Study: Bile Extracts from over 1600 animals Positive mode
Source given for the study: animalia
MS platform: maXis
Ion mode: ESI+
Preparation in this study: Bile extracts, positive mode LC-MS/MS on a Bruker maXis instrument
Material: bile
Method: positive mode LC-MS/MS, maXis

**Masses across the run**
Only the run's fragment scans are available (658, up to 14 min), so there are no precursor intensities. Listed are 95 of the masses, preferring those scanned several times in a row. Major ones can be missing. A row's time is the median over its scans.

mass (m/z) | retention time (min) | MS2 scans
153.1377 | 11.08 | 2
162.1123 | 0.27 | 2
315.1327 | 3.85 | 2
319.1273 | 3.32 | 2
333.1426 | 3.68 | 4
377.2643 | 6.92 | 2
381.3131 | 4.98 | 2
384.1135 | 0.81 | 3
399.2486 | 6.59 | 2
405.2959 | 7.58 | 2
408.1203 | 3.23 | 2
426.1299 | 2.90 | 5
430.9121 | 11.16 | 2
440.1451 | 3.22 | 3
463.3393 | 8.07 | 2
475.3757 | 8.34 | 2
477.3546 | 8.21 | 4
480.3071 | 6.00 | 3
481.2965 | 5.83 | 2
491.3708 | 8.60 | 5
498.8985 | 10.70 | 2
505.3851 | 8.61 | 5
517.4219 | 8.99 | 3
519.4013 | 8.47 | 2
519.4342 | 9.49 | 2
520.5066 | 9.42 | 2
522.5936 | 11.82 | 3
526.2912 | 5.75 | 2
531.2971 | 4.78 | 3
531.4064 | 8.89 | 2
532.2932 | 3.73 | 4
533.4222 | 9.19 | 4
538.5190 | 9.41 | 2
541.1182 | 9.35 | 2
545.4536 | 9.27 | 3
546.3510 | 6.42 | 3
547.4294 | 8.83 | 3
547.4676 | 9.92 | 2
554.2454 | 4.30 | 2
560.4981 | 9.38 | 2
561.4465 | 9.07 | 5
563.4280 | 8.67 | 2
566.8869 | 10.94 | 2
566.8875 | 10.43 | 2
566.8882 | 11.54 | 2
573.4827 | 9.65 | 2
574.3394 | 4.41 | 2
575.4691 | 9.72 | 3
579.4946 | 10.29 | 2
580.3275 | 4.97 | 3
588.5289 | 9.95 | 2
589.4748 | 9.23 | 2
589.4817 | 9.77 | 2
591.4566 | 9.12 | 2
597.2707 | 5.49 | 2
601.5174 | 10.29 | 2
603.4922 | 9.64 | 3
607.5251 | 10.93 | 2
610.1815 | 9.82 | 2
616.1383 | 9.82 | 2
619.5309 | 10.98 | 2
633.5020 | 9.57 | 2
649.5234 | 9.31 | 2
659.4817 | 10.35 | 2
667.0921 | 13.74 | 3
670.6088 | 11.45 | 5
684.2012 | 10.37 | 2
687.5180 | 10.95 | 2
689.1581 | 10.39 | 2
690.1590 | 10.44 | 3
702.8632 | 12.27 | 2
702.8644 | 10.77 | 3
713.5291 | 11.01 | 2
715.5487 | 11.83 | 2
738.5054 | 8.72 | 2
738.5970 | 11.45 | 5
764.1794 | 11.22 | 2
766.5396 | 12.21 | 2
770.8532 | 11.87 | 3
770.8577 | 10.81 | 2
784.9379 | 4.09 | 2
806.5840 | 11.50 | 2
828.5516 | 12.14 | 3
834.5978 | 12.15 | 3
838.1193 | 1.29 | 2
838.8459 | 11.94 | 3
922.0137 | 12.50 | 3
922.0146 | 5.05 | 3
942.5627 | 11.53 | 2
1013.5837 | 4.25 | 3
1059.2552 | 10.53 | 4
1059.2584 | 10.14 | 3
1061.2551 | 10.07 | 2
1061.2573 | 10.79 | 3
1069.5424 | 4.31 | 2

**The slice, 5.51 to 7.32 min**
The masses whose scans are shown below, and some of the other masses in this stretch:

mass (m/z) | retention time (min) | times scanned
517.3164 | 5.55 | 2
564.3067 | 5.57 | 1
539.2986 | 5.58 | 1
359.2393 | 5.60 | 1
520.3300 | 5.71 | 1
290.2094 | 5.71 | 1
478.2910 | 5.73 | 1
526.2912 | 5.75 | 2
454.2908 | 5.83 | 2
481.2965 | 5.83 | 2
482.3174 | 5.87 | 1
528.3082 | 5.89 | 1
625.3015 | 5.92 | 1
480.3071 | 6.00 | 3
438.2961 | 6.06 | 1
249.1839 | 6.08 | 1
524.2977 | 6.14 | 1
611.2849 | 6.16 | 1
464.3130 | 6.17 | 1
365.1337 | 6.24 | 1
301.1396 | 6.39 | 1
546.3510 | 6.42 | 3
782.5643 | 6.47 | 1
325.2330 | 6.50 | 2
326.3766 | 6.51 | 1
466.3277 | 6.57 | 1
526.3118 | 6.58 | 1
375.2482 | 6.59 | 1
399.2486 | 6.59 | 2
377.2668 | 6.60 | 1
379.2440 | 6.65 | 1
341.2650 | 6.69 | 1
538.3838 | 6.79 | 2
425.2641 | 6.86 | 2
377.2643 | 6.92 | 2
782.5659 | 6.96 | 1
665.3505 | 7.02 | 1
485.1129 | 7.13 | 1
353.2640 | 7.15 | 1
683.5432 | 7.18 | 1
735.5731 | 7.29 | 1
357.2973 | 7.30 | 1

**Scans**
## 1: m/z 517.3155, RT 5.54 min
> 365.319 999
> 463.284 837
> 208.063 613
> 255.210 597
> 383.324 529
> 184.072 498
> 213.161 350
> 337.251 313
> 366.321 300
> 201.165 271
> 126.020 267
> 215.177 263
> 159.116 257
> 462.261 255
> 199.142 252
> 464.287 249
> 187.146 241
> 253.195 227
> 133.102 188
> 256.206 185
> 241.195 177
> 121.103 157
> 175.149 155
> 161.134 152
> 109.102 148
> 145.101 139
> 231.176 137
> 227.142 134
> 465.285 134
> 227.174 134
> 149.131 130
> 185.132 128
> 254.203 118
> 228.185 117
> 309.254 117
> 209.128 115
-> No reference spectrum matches. Formula: undetermined. Mass differences fit 3 H2O to 463.284, C6H12O6 to 337.251. Small ions: 159.116 C12H15+, 145.101 C11H13+.

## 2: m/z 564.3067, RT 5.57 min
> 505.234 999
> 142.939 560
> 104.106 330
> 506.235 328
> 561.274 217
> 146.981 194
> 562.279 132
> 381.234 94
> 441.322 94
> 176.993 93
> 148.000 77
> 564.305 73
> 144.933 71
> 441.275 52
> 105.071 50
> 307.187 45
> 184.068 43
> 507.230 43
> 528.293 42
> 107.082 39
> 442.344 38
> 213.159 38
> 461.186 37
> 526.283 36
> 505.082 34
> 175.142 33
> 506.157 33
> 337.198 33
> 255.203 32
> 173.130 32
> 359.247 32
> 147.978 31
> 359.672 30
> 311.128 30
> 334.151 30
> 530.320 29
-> Tentatively the lipid LPC 20:5 (C28H48NO7P, [M+Na]+).
Peak formulas, by exact mass:
104.106 = C5H14NO+
146.981 = C2H5NaO4P+
148.000 = C5H3NNaO3+
176.993 = C3H7NaO5P+
307.187 = C16H28NaO4+
505.234 = C25H39NaO7P+ (C3H9N lost)
564.305 = C28H48NNaO7P+ precursor

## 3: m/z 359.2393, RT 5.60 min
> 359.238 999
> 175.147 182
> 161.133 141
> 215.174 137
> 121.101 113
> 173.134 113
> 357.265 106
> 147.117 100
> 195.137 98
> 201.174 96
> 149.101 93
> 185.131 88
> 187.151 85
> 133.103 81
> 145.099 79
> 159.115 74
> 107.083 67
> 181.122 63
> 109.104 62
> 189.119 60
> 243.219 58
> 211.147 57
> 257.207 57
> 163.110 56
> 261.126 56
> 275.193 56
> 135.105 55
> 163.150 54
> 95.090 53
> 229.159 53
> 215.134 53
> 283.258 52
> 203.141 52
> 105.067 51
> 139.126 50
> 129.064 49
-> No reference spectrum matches. Formula: undetermined. Small ions: 161.133 C12H17+, 147.117 C11H15+, 121.101 C9H13+.

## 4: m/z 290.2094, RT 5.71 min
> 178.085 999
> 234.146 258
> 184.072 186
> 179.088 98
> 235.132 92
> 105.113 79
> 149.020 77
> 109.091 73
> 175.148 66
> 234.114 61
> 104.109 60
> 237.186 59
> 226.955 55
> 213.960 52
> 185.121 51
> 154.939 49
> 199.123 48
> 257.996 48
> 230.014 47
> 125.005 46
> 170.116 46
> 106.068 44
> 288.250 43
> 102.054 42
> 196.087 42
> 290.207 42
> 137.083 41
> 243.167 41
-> Ion formula probably C18H28NO2+.
Peak formulas, by exact mass:
102.054 = C4H8NO2+
170.116 = C9H16NO2+
175.148 = C13H19+
178.085 = C10H12NO2+
237.186 = C15H25O2+ (C3H3N lost)
290.207 = C18H28NO2+ precursor

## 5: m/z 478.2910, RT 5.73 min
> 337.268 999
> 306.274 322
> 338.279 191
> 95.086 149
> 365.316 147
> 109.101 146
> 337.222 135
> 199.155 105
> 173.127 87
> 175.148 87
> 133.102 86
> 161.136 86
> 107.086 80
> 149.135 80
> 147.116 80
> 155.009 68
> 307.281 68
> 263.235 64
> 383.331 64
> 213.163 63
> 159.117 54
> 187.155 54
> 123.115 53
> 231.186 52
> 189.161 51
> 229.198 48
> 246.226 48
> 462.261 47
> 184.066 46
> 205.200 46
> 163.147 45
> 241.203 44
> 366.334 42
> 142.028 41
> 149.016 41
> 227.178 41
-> Composition C23H45NO7P+; not identified further.

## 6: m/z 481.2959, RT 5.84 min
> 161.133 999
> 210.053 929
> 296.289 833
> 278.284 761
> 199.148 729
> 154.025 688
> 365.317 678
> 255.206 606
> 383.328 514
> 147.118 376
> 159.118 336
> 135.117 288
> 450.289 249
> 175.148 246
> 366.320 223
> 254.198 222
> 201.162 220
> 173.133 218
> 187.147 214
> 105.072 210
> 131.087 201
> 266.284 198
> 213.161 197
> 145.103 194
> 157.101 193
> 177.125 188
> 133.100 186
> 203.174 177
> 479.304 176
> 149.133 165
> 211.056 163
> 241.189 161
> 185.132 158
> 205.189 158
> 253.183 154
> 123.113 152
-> Likely formula C27H48O7S ([M+H-2H2O]+, ion C27H45O5S+). Likely class: Steroids and steroid derivatives. A better scan would help confirm this.
Peak formulas, by exact mass:
105.072 = C5H13S+
133.100 = C10H13+
135.117 = C10H15+
147.118 = C11H15+
149.133 = C11H17+
154.025 = C7H6O4+•
157.101 = C12H13+
161.133 = C12H17+
173.133 = C13H17+
175.148 = C13H19+
185.132 = C14H17+
187.147 = C14H19+
199.148 = C15H19+
201.162 = C15H21+
210.053 = C10H10O5+•
383.328 = C27H43O+ (H2O4S lost)

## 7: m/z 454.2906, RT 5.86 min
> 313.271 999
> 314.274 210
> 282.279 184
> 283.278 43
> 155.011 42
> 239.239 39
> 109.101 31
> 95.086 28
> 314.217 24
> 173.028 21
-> lysophosphatidylethanolamine; LPE 16:0; C21H44NO7P; [M+H]+.
Peak formulas, by exact mass:
155.011 = C3H8O5P+
282.279 = C18H36NO+
313.271 = C19H37O3+

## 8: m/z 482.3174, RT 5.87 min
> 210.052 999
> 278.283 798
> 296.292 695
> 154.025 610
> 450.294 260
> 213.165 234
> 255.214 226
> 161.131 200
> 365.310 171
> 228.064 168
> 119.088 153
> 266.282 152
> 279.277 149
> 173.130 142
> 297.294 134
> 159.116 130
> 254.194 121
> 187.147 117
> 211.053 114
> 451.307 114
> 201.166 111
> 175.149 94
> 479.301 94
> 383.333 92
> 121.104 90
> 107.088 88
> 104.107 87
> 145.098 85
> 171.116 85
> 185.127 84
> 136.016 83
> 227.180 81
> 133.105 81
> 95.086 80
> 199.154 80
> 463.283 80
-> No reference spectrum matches. Formula: undetermined. Mass differences fit CH4O to 450.294. Small ions: 159.116 C12H15+, 104.107 C5H14NO+, 95.086 C7H11+.

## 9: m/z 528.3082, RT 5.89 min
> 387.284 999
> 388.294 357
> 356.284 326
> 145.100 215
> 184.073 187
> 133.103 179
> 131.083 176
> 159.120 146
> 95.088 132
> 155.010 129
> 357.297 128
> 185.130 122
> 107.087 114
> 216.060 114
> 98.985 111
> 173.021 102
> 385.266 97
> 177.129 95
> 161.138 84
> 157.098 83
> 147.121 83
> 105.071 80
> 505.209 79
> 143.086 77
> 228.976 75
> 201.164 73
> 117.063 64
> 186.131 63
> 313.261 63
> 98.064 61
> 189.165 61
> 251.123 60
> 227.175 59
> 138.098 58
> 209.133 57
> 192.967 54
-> Composition C27H47NO7P+; not identified further. A better scan would help confirm this.

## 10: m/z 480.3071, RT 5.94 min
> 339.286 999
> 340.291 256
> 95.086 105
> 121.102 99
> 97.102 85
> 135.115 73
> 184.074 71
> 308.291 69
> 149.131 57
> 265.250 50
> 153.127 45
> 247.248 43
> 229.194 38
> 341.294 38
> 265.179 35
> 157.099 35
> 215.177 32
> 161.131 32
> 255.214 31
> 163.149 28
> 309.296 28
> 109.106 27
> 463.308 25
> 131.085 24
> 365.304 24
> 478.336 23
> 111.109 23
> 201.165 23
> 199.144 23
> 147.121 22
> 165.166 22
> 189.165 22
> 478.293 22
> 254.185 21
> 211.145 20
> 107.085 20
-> Composition C23H47NO7P+; not identified further.
Peak formulas, by exact mass:
95.086 = C7H11+
149.131 = C11H17+
153.127 = C10H17O+
265.250 = C18H33O+
339.286 = C21H39O3+

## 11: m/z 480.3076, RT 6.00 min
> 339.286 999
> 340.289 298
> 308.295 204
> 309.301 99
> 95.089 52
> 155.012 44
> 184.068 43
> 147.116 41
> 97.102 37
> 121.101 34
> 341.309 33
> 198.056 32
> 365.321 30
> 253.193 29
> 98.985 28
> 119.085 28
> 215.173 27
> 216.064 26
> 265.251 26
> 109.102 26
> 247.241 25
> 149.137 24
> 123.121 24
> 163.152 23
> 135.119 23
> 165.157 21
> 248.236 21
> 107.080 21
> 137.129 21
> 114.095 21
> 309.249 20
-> LPE 18:1, C23H46NO7P, [M+H]+; lysophosphatidylethanolamine by its class-specific fragments.
Peak formulas, by exact mass:
147.116 = C11H15+
308.295 = C20H38NO+

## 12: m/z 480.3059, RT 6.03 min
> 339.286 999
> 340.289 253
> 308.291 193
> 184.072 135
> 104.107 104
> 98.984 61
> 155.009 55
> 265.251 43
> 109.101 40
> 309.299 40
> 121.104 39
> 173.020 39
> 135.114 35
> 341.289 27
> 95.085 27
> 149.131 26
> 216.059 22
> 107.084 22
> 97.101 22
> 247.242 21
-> Composition C23H47NO7P+; not identified further.
Peak formulas, by exact mass:
98.984 = H4O4P+
104.107 = C5H14NO+
155.009 = C3H8O5P+
184.072 = C5H15NO4P+
265.251 = C18H33O+
339.286 = C21H39O3+

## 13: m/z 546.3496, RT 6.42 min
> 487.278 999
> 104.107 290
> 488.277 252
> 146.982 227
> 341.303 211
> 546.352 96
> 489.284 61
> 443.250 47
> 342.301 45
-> [M+Na]+ of LPC 18:0, C26H54NO7P; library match, given at the level the spectrum supports.
Peak formulas, by exact mass:
104.107 = C5H14NO+
146.982 = C2H5NaO4P+
341.303 = C21H41O3+
443.250 = C21H41NaO6P+
487.278 = C23H45NaO7P+ (C3H9N lost)
546.352 = C26H54NNaO7P+ precursor

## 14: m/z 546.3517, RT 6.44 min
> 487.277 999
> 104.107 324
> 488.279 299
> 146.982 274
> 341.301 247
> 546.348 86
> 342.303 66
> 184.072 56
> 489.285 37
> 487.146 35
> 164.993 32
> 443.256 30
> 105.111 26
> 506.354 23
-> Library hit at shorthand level: LPC 18:0 | C26H54NO7P | [M+Na]+. The spectrum gives chain length, not branching or attachment site.
Peak formulas, by exact mass:
104.107 = C5H14NO+
146.982 = C2H5NaO4P+
487.277 = C23H45NaO7P+ (C3H9N lost)
546.348 = C26H54NNaO7P+ precursor

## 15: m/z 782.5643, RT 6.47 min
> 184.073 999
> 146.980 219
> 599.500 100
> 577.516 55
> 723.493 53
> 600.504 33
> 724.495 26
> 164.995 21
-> Composition C42H82NNaO8P+; not identified further.
Peak formulas, by exact mass:
723.493 = C39H73NaO8P+ (C3H9N lost)

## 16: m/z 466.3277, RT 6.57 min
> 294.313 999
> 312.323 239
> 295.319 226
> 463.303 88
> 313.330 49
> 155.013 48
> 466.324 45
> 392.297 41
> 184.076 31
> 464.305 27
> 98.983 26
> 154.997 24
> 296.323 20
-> Likely formula C23H48NO6P ([M+H]+, ion C23H49NO6P+).
Chance of each structure for C23H48NO6P [M+H]+:
0.09 CCCCCCCCC=CCCCCCCCCNCCOP(=O)(O)OCC(O)CO (in silico)
0.91 not listed
Peak formulas, by exact mass:
294.313 = C20H40N+
312.323 = C20H42NO+
466.324 = C23H49NO6P+ precursor

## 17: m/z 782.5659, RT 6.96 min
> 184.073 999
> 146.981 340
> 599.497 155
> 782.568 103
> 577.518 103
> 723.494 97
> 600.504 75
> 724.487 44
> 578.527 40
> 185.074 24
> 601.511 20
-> Composition C42H82NNaO8P+; not identified further.
Peak formulas, by exact mass:
146.981 = C2H5NaO4P+
600.504 = C33H72NNaO4P+
723.494 = C39H73NaO8P+ (C3H9N lost)
724.487 = C38H72NNaO8P+ (C4H10 lost)
782.568 = C42H82NNaO8P+ precursor

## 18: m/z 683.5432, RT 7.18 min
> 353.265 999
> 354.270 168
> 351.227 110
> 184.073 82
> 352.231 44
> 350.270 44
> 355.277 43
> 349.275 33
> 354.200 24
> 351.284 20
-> Composition C38H76NaO8+; not identified further.

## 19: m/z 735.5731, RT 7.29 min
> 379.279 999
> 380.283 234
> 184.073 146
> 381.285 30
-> Composition C42H80NaO8+; not identified further.
Peak formulas, by exact mass:
379.279 = C21H40NaO4+

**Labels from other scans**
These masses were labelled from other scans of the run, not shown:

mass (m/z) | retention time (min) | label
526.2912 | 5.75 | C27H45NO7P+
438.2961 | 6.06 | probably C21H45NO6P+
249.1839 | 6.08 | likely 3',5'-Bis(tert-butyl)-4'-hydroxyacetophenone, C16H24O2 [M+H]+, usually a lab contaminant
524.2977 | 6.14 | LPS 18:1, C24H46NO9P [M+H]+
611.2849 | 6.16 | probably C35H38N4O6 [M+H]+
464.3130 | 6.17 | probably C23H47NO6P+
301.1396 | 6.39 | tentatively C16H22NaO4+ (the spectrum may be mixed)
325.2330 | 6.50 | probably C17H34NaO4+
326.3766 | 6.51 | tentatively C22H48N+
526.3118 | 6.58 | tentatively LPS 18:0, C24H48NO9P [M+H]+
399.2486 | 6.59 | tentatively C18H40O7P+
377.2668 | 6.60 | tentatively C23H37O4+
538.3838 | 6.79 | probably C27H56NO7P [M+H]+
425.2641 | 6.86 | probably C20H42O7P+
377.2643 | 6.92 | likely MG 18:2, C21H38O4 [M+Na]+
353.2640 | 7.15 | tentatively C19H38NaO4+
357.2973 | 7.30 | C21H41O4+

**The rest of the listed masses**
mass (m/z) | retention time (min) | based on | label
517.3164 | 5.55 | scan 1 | unassigned
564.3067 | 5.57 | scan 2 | tentatively LPC 20:5, C28H48NO7P [M+Na]+
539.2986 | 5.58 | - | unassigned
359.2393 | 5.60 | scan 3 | unassigned
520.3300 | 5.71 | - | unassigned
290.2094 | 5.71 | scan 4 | tentatively C18H28NO2+
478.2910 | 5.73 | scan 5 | probably C23H45NO7P+
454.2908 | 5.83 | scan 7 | LPE 16:0, C21H44NO7P [M+H]+
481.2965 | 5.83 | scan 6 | probably C27H48O7S [M+H-2H2O]+
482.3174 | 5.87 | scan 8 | unassigned
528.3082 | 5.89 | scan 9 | probably C27H47NO7P+
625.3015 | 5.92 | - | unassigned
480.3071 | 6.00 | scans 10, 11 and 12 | LPE 18:1, C23H46NO7P [M+H]+
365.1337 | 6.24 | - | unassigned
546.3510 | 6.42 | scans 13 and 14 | putatively LPC 18:0, C26H54NO7P [M+Na]+
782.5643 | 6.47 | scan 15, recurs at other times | C42H82NNaO8P+ (perhaps background, or a peak's tail)
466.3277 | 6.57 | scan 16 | probably C23H48NO6P [M+H]+
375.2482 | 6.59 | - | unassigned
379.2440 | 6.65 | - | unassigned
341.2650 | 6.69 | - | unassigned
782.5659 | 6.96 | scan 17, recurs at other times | C42H82NNaO8P+ (perhaps background, or a peak's tail)
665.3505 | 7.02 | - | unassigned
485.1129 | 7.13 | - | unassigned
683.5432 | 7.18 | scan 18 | C38H76NaO8+
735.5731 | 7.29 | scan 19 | C42H80NaO8+